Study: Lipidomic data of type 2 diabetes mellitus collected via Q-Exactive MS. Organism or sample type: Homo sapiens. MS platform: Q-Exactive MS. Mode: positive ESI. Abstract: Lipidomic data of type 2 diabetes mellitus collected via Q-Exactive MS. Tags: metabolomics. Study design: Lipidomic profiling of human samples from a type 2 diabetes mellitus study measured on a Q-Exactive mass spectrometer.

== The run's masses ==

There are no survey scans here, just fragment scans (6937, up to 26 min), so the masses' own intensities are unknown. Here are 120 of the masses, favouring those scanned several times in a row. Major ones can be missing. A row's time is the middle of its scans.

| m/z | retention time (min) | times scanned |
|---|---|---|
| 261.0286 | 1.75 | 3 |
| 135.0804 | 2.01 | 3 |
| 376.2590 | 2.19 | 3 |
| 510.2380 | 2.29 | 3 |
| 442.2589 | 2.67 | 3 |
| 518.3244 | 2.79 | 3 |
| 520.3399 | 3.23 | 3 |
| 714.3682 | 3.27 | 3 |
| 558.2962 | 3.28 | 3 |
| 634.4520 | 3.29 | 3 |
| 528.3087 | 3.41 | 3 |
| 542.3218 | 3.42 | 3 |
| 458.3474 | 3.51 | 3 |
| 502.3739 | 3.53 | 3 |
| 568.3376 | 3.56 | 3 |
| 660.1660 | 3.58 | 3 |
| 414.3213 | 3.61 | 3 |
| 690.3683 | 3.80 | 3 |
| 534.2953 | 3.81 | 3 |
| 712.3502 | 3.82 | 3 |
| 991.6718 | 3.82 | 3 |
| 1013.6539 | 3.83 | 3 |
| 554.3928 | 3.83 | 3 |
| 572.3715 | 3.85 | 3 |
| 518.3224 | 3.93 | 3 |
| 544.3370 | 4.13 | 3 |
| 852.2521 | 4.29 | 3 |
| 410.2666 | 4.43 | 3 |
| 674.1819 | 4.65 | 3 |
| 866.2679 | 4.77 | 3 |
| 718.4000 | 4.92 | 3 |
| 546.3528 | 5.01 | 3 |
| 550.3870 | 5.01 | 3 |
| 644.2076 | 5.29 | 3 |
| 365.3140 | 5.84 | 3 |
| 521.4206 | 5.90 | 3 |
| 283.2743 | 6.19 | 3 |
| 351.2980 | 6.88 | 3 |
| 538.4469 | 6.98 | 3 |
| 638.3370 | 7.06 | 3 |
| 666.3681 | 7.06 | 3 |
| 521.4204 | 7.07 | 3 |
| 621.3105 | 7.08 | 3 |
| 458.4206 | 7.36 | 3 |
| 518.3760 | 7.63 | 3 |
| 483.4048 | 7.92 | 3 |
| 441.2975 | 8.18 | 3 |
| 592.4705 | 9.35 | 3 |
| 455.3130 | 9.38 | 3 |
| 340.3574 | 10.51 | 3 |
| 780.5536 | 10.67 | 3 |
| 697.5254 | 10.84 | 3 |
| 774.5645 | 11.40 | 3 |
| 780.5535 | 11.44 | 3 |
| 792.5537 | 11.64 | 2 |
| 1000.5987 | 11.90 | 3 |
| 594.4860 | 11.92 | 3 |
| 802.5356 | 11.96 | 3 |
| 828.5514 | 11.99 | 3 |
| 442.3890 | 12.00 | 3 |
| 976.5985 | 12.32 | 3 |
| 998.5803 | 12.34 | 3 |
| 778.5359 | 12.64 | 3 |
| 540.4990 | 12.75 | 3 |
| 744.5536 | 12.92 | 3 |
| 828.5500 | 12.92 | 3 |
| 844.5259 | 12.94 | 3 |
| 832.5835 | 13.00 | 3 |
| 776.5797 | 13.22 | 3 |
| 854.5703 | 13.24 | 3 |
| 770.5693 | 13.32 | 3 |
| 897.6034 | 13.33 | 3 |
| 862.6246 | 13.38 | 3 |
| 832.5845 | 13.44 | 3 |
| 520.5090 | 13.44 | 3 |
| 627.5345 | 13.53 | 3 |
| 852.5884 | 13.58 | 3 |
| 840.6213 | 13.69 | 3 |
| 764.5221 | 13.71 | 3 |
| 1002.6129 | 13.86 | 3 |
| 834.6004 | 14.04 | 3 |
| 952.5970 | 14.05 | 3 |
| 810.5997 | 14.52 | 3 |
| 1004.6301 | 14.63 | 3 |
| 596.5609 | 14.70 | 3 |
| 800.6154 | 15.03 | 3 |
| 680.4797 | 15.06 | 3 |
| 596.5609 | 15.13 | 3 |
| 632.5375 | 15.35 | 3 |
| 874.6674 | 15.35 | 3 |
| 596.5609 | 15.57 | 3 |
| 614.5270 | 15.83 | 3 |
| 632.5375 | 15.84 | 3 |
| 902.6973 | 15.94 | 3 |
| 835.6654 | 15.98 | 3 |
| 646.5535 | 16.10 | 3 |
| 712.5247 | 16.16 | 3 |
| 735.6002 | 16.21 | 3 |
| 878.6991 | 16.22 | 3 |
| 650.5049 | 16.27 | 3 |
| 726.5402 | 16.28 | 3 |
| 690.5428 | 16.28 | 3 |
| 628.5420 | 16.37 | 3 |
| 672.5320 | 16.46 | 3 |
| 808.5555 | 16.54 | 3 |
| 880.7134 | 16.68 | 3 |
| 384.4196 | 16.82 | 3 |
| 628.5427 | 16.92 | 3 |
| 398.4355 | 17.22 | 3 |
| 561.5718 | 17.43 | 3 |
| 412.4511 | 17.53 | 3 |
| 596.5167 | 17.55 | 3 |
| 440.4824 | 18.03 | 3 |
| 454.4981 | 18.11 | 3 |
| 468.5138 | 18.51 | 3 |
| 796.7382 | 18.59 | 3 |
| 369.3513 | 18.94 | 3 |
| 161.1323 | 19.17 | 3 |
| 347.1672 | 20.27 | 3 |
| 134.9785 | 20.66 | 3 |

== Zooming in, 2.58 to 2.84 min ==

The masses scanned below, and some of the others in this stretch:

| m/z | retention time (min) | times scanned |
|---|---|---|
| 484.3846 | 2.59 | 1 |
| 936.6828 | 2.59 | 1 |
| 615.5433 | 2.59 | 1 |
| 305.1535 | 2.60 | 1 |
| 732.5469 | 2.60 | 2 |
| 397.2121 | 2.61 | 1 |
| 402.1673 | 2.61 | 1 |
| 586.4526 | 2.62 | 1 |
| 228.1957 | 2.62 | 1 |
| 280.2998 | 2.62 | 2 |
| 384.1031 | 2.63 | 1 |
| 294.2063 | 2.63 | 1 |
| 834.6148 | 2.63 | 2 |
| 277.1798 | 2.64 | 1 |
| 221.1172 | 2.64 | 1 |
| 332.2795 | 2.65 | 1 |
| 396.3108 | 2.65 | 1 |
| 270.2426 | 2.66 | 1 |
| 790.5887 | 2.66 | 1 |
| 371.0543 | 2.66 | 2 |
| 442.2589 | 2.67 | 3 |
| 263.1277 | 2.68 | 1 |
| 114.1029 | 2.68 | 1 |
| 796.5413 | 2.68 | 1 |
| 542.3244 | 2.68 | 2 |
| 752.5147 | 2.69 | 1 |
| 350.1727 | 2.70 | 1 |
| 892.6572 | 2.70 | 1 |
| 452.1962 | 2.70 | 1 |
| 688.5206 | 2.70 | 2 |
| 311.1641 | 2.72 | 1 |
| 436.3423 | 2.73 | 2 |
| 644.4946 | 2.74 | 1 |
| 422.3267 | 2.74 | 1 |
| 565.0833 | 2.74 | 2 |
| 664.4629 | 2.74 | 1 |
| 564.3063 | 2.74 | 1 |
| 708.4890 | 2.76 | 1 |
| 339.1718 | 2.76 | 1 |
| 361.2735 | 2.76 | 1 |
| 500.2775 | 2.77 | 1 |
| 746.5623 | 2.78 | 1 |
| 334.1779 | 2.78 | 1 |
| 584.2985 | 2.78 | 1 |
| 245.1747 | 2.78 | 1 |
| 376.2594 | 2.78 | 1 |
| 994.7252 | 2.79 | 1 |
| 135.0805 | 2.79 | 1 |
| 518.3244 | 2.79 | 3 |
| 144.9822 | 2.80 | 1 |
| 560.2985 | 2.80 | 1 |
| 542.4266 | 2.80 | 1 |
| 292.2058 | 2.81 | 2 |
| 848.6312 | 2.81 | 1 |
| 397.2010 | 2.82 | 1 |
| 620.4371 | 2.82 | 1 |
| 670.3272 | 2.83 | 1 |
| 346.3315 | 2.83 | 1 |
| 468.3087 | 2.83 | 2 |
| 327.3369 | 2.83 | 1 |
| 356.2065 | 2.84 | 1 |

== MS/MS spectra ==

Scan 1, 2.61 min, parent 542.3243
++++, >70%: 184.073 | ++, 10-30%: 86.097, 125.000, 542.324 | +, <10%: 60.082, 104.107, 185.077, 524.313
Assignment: Lipid: LPC 20:5 (C28H48NO7P, [M+H]+).
Peaks:
- 60.082 = C3H10N+
- 86.097 = C5H12N+
- 104.107 = C5H14NO+
- 125.000 = C2H6O4P+
- 184.073 = C5H15NO4P+
- 542.324 = C28H49NO7P+ (precursor)

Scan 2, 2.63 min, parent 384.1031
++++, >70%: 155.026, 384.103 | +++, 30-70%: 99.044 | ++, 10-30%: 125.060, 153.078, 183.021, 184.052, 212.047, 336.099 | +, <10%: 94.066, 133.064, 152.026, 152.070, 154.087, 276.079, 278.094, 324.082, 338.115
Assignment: Ion C18H23ClNO4S+, likely [M+H]+ of C18H22ClNO4S; structure open. Likely class: Carboxylic acids and derivatives.
Peaks:
- 94.066 = C6H8N+
- 99.044 = C5H7O2+
- 125.060 = C7H9O2+
- 133.064 = C9H9O+
- 152.026 = C8H7ClN+
- 152.070 = C8H10NO2+
- 153.078 = C8H11NO2+•
- 154.087 = C8H12NO2+
- 155.026 = C8H8ClO+
- 183.021 = C9H8ClO2+
- 184.052 = C9H11ClNO+
- 212.047 = C10H11ClNO2+
- 276.079 = C15H15ClNO2+
- 384.103 = C18H23ClNO4S+ (precursor)

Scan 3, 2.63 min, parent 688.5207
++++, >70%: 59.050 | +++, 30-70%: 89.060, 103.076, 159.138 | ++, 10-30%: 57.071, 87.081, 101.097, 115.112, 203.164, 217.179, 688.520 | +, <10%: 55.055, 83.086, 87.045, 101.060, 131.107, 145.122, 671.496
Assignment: Ion C34H74NO12+, likely [M+NH4]+ of C34H70O12; structure open. Likely class: Organooxygen compounds.
Peaks:
- 55.055 = C4H7+
- 57.071 = C4H9+
- 59.050 = C3H7O+
- 83.086 = C6H11+
- 87.045 = C4H7O2+
- 87.081 = C5H11O+
- 89.060 = C4H9O2+
- 101.060 = C5H9O2+
- 101.097 = C6H13O+
- 103.076 = C5H11O2+
- 115.112 = C7H15O+
- 131.107 = C7H15O2+
- 145.122 = C8H17O2+
- 159.138 = C9H19O2+
- 203.164 = C11H23O3+
- 671.496 = C34H71O12+ loss of NH3
- 688.520 = C34H74NO12+ (precursor)

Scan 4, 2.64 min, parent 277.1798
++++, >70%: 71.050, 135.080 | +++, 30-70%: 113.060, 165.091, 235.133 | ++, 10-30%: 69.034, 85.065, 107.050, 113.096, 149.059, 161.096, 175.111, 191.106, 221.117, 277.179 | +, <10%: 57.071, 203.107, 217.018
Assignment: Ion C17H25O3+, likely [M+H]+ of C17H24O3; structure open.
Peaks:
- 57.071 = C4H9+
- 69.034 = C4H5O+
- 71.050 = C4H7O+
- 85.065 = C5H9O+
- 107.050 = C7H7O+
- 113.060 = C6H9O2+
- 113.096 = C7H13O+
- 135.080 = C9H11O+
- 149.059 = C9H9O2+
- 161.096 = C11H13O+
- 165.091 = C10H13O2+
- 175.111 = C12H15O+
- 203.107 = C13H15O2+ loss of C4H10O
- 277.179 = C17H25O3+ (precursor)

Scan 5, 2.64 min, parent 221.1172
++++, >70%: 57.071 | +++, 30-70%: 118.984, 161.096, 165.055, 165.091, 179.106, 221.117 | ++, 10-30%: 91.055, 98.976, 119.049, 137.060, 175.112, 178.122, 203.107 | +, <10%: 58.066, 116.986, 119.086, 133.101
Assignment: Ion C13H17O3+, likely [M+H]+ of C13H16O3; structure open.
Peaks:
- 57.071 = C4H9+
- 91.055 = C7H7+
- 119.049 = C8H7O+
- 119.086 = C9H11+
- 133.101 = C10H13+ loss of C3H4O3
- 137.060 = C8H9O2+ loss of C5H8O
- 161.096 = C11H13O+ loss of C2H4O2
- 165.055 = C9H9O3+ loss of C4H8
- 165.091 = C10H13O2+ loss of C3H4O
- 175.112 = C12H15O+ loss of CH2O2
- 179.106 = C11H15O2+ loss of C2H2O
- 203.107 = C13H15O2+ loss of H2O
- 221.117 = C13H17O3+ (precursor)

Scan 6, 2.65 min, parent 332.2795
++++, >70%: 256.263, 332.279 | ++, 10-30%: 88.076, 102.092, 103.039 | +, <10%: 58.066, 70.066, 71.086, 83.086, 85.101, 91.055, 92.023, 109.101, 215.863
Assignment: Tentative composition C18H38NO4+.

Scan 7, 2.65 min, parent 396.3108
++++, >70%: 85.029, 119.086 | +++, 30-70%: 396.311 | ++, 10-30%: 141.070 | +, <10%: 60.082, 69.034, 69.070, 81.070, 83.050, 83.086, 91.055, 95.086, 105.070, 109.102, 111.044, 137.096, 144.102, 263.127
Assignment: [M+H]+ of CAR 16:2, C23H41NO4 (rule-based lipid annotation).
Peaks:
- 60.082 = C3H10N+
- 69.070 = C5H9+
- 85.029 = C4H5O2+
- 119.086 = C9H11+
- 141.070 = C11H9+
- 396.311 = C23H42NO4+ (precursor)

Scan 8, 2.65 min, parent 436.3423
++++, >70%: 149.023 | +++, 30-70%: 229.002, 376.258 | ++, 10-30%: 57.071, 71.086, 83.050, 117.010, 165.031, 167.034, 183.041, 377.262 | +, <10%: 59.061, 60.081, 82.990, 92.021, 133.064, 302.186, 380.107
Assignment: Ion C26H46NO4+, likely [M+NH4]+ of C26H42O4; structure open.
Peaks:
- 57.071 = C4H9+
- 71.086 = C5H11+
- 83.050 = C5H7O+
- 133.064 = C9H9O+
- 149.023 = C8H5O3+
- 167.034 = C8H7O4+

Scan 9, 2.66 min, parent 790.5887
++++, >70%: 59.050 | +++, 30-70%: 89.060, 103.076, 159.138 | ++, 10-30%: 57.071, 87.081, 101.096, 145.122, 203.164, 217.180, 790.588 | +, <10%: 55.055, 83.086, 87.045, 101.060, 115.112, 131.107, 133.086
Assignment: Ion C39H84NO14+, likely [M+NH4]+ of C39H80O14; structure open.
Peaks:
- 55.055 = C4H7+
- 57.071 = C4H9+
- 59.050 = C3H7O+
- 83.086 = C6H11+
- 87.045 = C4H7O2+
- 87.081 = C5H11O+
- 89.060 = C4H9O2+
- 101.060 = C5H9O2+
- 101.096 = C6H13O+
- 103.076 = C5H11O2+
- 115.112 = C7H15O+
- 131.107 = C7H15O2+
- 133.086 = C6H13O3+
- 145.122 = C8H17O2+
- 159.138 = C9H19O2+
- 203.164 = C11H23O3+
- 217.180 = C12H25O3+
- 790.588 = C39H84NO14+ (precursor)

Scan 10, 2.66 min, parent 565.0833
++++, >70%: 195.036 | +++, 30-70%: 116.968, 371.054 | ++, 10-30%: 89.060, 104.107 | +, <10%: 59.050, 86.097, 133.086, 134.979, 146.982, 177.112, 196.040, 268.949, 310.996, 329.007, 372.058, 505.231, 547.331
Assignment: By mass alone: 104.107 C5H14NO+, 89.060 C4H9O2+, 86.097 C5H12N+. Commonly read as 104.107 (choline), 89.060 (polyethylene glycol unit), though other structures fit.

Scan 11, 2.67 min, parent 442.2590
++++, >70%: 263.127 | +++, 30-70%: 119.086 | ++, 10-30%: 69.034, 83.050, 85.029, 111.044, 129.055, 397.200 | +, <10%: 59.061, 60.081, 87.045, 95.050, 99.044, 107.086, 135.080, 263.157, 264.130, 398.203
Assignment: Tentative composition C26H36NO5+. Another ion of the same compound would help confirm this.
Peaks:
- 69.034 = C4H5O+
- 83.050 = C5H7O+
- 85.029 = C4H5O2+
- 95.050 = C6H7O+
- 107.086 = C8H11+
- 111.044 = C6H7O2+
- 119.086 = C9H11+
- 129.055 = C6H9O3+
- 135.080 = C9H11O+

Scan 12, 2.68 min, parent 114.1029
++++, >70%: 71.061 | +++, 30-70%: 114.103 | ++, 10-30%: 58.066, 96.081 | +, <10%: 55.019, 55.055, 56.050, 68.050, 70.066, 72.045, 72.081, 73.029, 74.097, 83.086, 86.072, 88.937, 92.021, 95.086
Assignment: Ion C5H12N3+, likely [M+H]+ of C5H11N3; structure open.
Peaks:
- 56.050 = C3H6N+ loss of C2H6N2
- 58.066 = C3H8N+ loss of C2H4N2
- 70.066 = C4H8N+ loss of CH4N2
- 71.061 = C3H7N2+ loss of C2H5N
- 72.081 = C4H10N+ loss of CH2N2
- 114.103 = C5H12N3+ (precursor)

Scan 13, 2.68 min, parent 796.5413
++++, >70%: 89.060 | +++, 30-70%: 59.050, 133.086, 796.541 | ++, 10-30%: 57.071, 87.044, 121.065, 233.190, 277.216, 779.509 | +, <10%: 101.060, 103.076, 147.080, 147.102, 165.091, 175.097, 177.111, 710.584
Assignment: [M+NH4]+ of C40H74O14; best candidate, uncertain: Triton X-100.13, CC(C)(C)CC(C)(C)c1ccc(OCCOCCOCCOCCOCCOCCOCCOCCOCCOCCOCCOCCOCCO)cc1.
Peaks:
- 57.071 = C4H9+
- 59.050 = C3H7O+
- 87.044 = C4H7O2+
- 89.060 = C4H9O2+
- 101.060 = C5H9O2+
- 103.076 = C5H11O2+
- 121.065 = C8H9O+
- 133.086 = C6H13O3+
- 147.080 = C10H11O+
- 147.102 = C7H15O3+
- 165.091 = C10H13O2+
- 233.190 = C16H25O+
- 796.541 = C40H78NO14+ (precursor)
Ranked candidates for C40H74O14 [M+NH4]+:
- Triton X-100.13, CC(C)(C)CC(C)(C)c1ccc(OCCOCCOCCOCCOCCOCCOCCOCCOCCOCCOCCOCCOCCO)cc1 (0.54)
- CCCCCCCCc1ccc(OCCOCCOCCOCCOCCOCCOCCOCCOCCOCCOCCOCCOCCO)cc1 (0.16)
- none of these (0.30)

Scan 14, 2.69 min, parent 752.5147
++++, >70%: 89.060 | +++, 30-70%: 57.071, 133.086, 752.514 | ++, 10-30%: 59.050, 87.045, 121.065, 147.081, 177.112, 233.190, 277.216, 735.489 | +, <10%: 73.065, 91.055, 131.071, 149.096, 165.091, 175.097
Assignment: [M+NH4]+ of C38H70O13; best candidate, uncertain: CC(C)(C)CC(C)(C)c1ccc(OCCOCCOCCOCCOCCOCCOCCOCCOCCOCCOCCOCCO)cc1.
Peaks:
- 57.071 = C4H9+
- 59.050 = C3H7O+
- 87.045 = C4H7O2+
- 89.060 = C4H9O2+
- 121.065 = C8H9O+
- 131.071 = C6H11O3+
- 133.086 = C6H13O3+
- 147.081 = C10H11O+
- 149.096 = C10H13O+
- 165.091 = C10H13O2+
- 175.097 = C8H15O4+
- 177.112 = C8H17O4+
- 277.216 = C18H29O2+
- 735.489 = C38H71O13+ loss of NH3
- 752.514 = C38H74NO13+ (precursor)
Ranked candidates for C38H70O13 [M+NH4]+:
- CC(C)(C)CC(C)(C)c1ccc(OCCOCCOCCOCCOCCOCCOCCOCCOCCOCCOCCOCCO)cc1 (0.57)
- CCCCCCCCc1ccc(OCCOCCOCCOCCOCCOCCOCCOCCOCCOCCOCCOCCO)cc1 (0.08)
- none of these (0.35)

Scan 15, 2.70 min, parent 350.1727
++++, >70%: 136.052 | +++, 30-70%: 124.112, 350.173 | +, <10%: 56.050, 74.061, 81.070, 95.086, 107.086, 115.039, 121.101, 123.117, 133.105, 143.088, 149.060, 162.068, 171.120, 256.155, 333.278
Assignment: Ranked ion formulas (unconfirmed): C15H29NO6P+ 0.12. By mass alone: 124.112 C8H14N+, 123.117 C9H15+, 81.070 C6H9+.

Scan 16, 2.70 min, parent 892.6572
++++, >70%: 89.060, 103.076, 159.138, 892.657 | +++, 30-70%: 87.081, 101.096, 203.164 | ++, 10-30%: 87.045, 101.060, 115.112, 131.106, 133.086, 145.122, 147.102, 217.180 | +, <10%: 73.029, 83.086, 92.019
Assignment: By mass alone: 159.138 C9H19O2+, 147.102 C7H15O3+, 145.122 C8H17O2+, 115.112 C7H15O+, 103.076 C5H11O2+, 101.096 C6H13O+, 101.060 C5H9O2+, 89.060 C4H9O2+, 87.081 C5H11O+, 87.045 C4H7O2+, 83.086 C6H11+, 73.029 C3H5O2+. Commonly read as 89.060 (polyethylene glycol unit), though other structures fit.

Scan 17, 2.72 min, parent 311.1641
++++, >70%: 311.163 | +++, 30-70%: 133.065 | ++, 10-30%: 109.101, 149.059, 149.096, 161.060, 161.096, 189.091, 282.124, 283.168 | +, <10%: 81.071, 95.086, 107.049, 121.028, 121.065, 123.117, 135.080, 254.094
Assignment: Ion formula C20H23O3+; adduct and structure open.
Peaks:
- 81.071 = C6H9+
- 95.086 = C7H11+
- 107.049 = C7H7O+
- 109.101 = C8H13+
- 121.028 = C7H5O2+
- 121.065 = C8H9O+
- 123.117 = C9H15+
- 133.065 = C9H9O+
- 135.080 = C9H11O+
- 149.059 = C9H9O2+
- 161.060 = C10H9O2+
- 161.096 = C11H13O+
- 189.091 = C12H13O2+
- 254.094 = C16H14O3+•
- 311.163 = C20H23O3+ (precursor)

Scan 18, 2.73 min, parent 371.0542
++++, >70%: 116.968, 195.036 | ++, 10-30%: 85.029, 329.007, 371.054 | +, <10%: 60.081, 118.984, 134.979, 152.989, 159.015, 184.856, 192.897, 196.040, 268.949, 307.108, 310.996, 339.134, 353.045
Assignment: Likely metal adduct ion.

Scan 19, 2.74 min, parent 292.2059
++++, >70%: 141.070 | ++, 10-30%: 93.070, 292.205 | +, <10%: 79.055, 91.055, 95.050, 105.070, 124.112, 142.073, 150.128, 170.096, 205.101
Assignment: Level 2: Terbinafine | C21H25N | [M+H]+ | c1(CN(C)CC=CC#CC(C)(C)C)cccc2ccccc12.
Peaks:
- 79.055 = C6H7+
- 91.055 = C7H7+ benzyl/tropylium
- 93.070 = C7H9+
- 105.070 = C8H9+
- 141.070 = C11H9+ (*Cc1cccc2ccccc12)
- 150.128 = C10H16N+ (*N(C)CC=CC#CC(C)(C)C)
- 170.096 = C12H12N+ (*N(C)Cc1cccc2ccccc12)
- 205.101 = C16H13+ loss of C5H13N
- 292.205 = C21H26N+ (precursor)

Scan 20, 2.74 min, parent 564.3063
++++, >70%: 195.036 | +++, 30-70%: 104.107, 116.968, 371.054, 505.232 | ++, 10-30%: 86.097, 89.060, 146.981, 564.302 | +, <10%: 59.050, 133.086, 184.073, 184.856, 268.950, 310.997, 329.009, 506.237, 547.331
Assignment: Elutes with scan 1, and the two masses fit one molecule, C28H48NO7P, as [M+H]+ there and [M+Na]+ here. Likely the lipid LPC 20:5 (C28H48NO7P, [M+Na]+).
Peaks:
- 86.097 = C5H12N+
- 104.107 = C5H14NO+
- 146.981 = C2H5NaO4P+
- 564.302 = C28H48NNaO7P+ (precursor)

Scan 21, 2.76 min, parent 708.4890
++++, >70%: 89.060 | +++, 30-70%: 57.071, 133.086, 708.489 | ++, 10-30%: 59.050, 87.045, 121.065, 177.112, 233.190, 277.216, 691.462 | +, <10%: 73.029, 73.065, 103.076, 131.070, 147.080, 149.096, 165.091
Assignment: [M+NH4]+ of C36H66O12; best candidate, uncertain: Octoxynol-11, CC(C)(C)CC(C)(C)c1ccc(OCCOCCOCCOCCOCCOCCOCCOCCOCCOCCOCCO)cc1. Likely class: Benzene and substituted derivatives.
Peaks:
- 57.071 = C4H9+
- 59.050 = C3H7O+
- 73.029 = C3H5O2+
- 87.045 = C4H7O2+
- 89.060 = C4H9O2+
- 103.076 = C5H11O2+
- 121.065 = C8H9O+
- 131.070 = C6H11O3+
- 133.086 = C6H13O3+
- 147.080 = C10H11O+
- 149.096 = C10H13O+
- 165.091 = C10H13O2+
- 177.112 = C8H17O4+
- 708.489 = C36H70NO12+ (precursor)
Ranked candidates for C36H66O12 [M+NH4]+:
- Octoxynol-11, CC(C)(C)CC(C)(C)c1ccc(OCCOCCOCCOCCOCCOCCOCCOCCOCCOCCOCCO)cc1 (0.63)
- CCCCCCCCc1ccc(OCCOCCOCCOCCOCCOCCOCCOCCOCCOCCOCCO)cc1 (0.03)
- none of these (0.34)

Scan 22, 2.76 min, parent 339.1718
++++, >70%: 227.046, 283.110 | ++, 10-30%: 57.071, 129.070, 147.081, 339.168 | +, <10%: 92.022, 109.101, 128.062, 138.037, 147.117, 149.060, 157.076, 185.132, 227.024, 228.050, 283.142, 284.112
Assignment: Losses from the precursor: C4H8 to 283.110. By mass alone: 157.076 C10H9N2+, 147.117 C11H15+, 129.070 C10H9+.

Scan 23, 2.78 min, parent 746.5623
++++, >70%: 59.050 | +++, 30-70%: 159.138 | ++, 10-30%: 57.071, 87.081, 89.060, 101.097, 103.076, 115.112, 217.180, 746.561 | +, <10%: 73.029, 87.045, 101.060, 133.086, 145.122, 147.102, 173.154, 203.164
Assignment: Ion C37H80NO13+, likely [M+NH4]+ of C37H76O13; structure open. Likely class: Organooxygen compounds.
Peaks:
- 57.071 = C4H9+
- 59.050 = C3H7O+
- 73.029 = C3H5O2+
- 87.045 = C4H7O2+
- 87.081 = C5H11O+
- 89.060 = C4H9O2+
- 101.060 = C5H9O2+
- 101.097 = C6H13O+
- 103.076 = C5H11O2+
- 115.112 = C7H15O+
- 133.086 = C6H13O3+
- 145.122 = C8H17O2+
- 147.102 = C7H15O3+
- 159.138 = C9H19O2+
- 173.154 = C10H21O2+
- 203.164 = C11H23O3+
- 217.180 = C12H25O3+
- 746.561 = C37H80NO13+ (precursor)

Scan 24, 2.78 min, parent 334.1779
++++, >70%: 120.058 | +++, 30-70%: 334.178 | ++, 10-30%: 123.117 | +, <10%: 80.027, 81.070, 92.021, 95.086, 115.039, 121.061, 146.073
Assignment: Ion C16H29ClNO4+, likely [M+H]+ of C16H28ClNO4; structure open.
Peaks:
- 81.070 = C6H9+
- 120.058 = C5H11ClN+
- 123.117 = C9H15+
- 334.178 = C16H29ClNO4+ (precursor)
Ranked candidates for C16H28ClNO4 [M+H]+:
- CC1(C)CC(OC(=O)CCCC(=O)O)CC(C)(C)N1CCCl (in silico) (0.14)
- none of these (0.86)

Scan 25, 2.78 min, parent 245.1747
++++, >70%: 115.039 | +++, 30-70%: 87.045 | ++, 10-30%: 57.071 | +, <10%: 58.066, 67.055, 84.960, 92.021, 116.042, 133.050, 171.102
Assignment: Ion C13H25O4+, likely [M+H]+ of C13H24O4; structure open. Likely class: Fatty Acyls.
Peaks:
- 57.071 = C4H9+
- 87.045 = C4H7O2+
- 115.039 = C5H7O3+
- 133.050 = C5H9O4+
- 171.102 = C9H15O3+ loss of C4H10O

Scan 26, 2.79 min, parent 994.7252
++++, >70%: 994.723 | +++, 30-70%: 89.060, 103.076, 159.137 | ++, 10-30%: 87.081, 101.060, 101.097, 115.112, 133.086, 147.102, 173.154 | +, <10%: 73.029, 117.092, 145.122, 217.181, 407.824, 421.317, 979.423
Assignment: Tentative composition C49H104NO18+.
Peaks:
- 73.029 = C3H5O2+
- 87.081 = C5H11O+
- 89.060 = C4H9O2+
- 101.060 = C5H9O2+
- 101.097 = C6H13O+
- 103.076 = C5H11O2+
- 115.112 = C7H15O+
- 117.092 = C6H13O2+
- 133.086 = C6H13O3+
- 145.122 = C8H17O2+
- 147.102 = C7H15O3+
- 173.154 = C10H21O2+
- 217.181 = C12H25O3+
- 421.317 = C22H45O7+
- 994.723 = C49H104NO18+ (precursor)

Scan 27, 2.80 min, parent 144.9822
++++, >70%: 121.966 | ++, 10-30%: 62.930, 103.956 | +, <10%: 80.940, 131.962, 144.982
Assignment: Likely inorganic or metal-containing ion.

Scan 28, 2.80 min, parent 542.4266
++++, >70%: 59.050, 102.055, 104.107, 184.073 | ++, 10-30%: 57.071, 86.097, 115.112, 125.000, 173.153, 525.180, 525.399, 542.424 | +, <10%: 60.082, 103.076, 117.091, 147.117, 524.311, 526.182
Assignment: By mass alone: 115.112 C7H15O+, 104.107 C5H14NO+, 103.076 C5H11O2+, 102.055 C4H8NO2+, 86.097 C5H12N+. Commonly read as 104.107 (choline), though other structures fit.

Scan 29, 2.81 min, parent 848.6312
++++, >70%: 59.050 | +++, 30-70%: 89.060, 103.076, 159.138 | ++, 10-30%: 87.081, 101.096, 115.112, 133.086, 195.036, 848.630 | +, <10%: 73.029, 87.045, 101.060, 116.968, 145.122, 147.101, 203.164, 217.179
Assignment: Ion C42H90NO15+, likely [M+NH4]+ of C42H86O15; structure open. Likely class: Organooxygen compounds.
Peaks:
- 59.050 = C3H7O+
- 73.029 = C3H5O2+
- 87.045 = C4H7O2+
- 87.081 = C5H11O+
- 89.060 = C4H9O2+
- 101.060 = C5H9O2+
- 101.096 = C6H13O+
- 103.076 = C5H11O2+
- 115.112 = C7H15O+
- 133.086 = C6H13O3+
- 145.122 = C8H17O2+
- 147.101 = C7H15O3+
- 159.138 = C9H19O2+
- 203.164 = C11H23O3+
- 848.630 = C42H90NO15+ (precursor)

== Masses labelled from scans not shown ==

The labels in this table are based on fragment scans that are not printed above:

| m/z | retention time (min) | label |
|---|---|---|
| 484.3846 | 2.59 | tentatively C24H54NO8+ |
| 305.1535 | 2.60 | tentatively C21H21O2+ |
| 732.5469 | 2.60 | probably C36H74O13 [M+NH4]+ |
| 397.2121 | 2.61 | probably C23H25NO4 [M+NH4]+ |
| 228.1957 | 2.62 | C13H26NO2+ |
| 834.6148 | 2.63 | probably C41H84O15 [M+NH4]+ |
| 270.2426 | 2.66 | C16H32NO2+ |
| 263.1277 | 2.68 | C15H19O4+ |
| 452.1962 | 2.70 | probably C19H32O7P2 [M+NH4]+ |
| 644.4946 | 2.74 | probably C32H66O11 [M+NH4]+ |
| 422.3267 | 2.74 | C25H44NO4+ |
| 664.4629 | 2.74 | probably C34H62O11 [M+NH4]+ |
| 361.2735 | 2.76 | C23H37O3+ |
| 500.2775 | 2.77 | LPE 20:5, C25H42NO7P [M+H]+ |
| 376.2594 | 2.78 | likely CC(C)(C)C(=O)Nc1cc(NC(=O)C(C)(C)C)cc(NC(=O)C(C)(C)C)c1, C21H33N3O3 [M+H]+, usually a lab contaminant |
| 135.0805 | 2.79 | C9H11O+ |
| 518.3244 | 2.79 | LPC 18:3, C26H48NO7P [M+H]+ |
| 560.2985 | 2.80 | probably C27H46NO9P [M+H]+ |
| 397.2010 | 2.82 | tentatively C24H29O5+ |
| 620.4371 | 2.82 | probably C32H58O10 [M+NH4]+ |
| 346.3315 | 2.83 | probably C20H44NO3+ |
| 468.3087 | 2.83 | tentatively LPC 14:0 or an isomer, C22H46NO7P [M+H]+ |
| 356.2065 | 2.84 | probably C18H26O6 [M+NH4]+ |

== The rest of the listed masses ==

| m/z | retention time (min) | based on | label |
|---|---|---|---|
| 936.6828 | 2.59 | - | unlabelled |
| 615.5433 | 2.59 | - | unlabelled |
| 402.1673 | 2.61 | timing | probably [M+Na]+ of the molecule that gives 397.2121 (C23H25NO4) |
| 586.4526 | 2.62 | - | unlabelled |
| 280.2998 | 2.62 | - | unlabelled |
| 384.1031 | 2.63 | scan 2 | probably C18H22ClNO4S [M+H]+ |
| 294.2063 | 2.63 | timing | probably [M+NH4]+ of the molecule that gives 277.1798 (C17H24O3) |
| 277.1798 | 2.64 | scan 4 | probably C17H24O3 [M+H]+ |
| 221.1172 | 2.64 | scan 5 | probably C13H16O3 [M+H]+ |
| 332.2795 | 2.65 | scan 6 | tentatively C18H38NO4+ |
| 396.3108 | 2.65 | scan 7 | CAR 16:2, C23H41NO4 [M+H]+ |
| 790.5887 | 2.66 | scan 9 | probably C39H80O14 [M+NH4]+ |
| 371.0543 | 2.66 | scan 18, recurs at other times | probably a metal adduct ion (perhaps background, or a peak's tail) |
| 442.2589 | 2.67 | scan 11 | tentatively C26H36NO5+ |
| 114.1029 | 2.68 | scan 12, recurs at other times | probably C5H11N3 [M+H]+ (perhaps background, or a peak's tail) |
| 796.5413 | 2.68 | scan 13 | tentatively Triton X-100.13, C40H74O14 [M+NH4]+, usually a lab contaminant |
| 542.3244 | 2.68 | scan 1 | LPC 20:5, C28H48NO7P [M+H]+ |
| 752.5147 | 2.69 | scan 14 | tentatively CC(C)(C)CC(C)(C)c1ccc(OCCOCCOCCOCCOCCOCCOCCOCCOCCOCCOCCOCCO)cc1, C38H70O13 [M+NH4]+, usually a lab contaminant |
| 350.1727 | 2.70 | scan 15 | unlabelled |
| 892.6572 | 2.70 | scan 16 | unlabelled |
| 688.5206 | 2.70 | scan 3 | probably C34H70O12 [M+NH4]+ |
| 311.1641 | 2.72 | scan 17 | C20H23O3+ |
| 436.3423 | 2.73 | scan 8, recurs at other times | probably C26H42O4 [M+NH4]+ (perhaps background, or a peak's tail) |
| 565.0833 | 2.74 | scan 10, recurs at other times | unlabelled (perhaps background, or a peak's tail) |
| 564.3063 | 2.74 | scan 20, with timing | probably [M+Na]+ of the molecule that gives 542.3244 (LPC 20:5) |
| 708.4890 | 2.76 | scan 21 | tentatively Octoxynol-11, C36H66O12 [M+NH4]+, usually a lab contaminant |
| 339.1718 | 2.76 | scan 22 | unlabelled |
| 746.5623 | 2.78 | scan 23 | probably C37H76O13 [M+NH4]+ |
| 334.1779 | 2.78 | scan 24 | probably C16H28ClNO4 [M+H]+ |
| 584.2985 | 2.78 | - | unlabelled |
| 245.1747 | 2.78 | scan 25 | probably C13H24O4 [M+H]+ |
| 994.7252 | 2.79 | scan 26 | tentatively C49H104NO18+ |
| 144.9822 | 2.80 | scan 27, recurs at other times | probably an inorganic or metal-containing ion (perhaps background, or a peak's tail) |
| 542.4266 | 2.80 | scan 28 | unlabelled |
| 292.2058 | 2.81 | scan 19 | putatively Terbinafine, C21H25N [M+H]+ |
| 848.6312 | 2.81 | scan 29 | probably C42H86O15 [M+NH4]+ |
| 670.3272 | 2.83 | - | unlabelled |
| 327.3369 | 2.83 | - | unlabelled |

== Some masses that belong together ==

- At 2.61 min, 2 masses probably come from one molecule, C23H25NO4: 397.2121 [M+NH4]+ and 402.1673 [M+Na]+.
- At 2.64 min, 2 masses probably come from one molecule, C17H24O3: 277.1798 [M+H]+ and 294.2063 [M+NH4]+.
- At 2.68 min, 2 masses probably come from one molecule, LPC 20:5 (C28H48NO7P): 542.3244 [M+H]+ and 564.3063 [M+Na]+.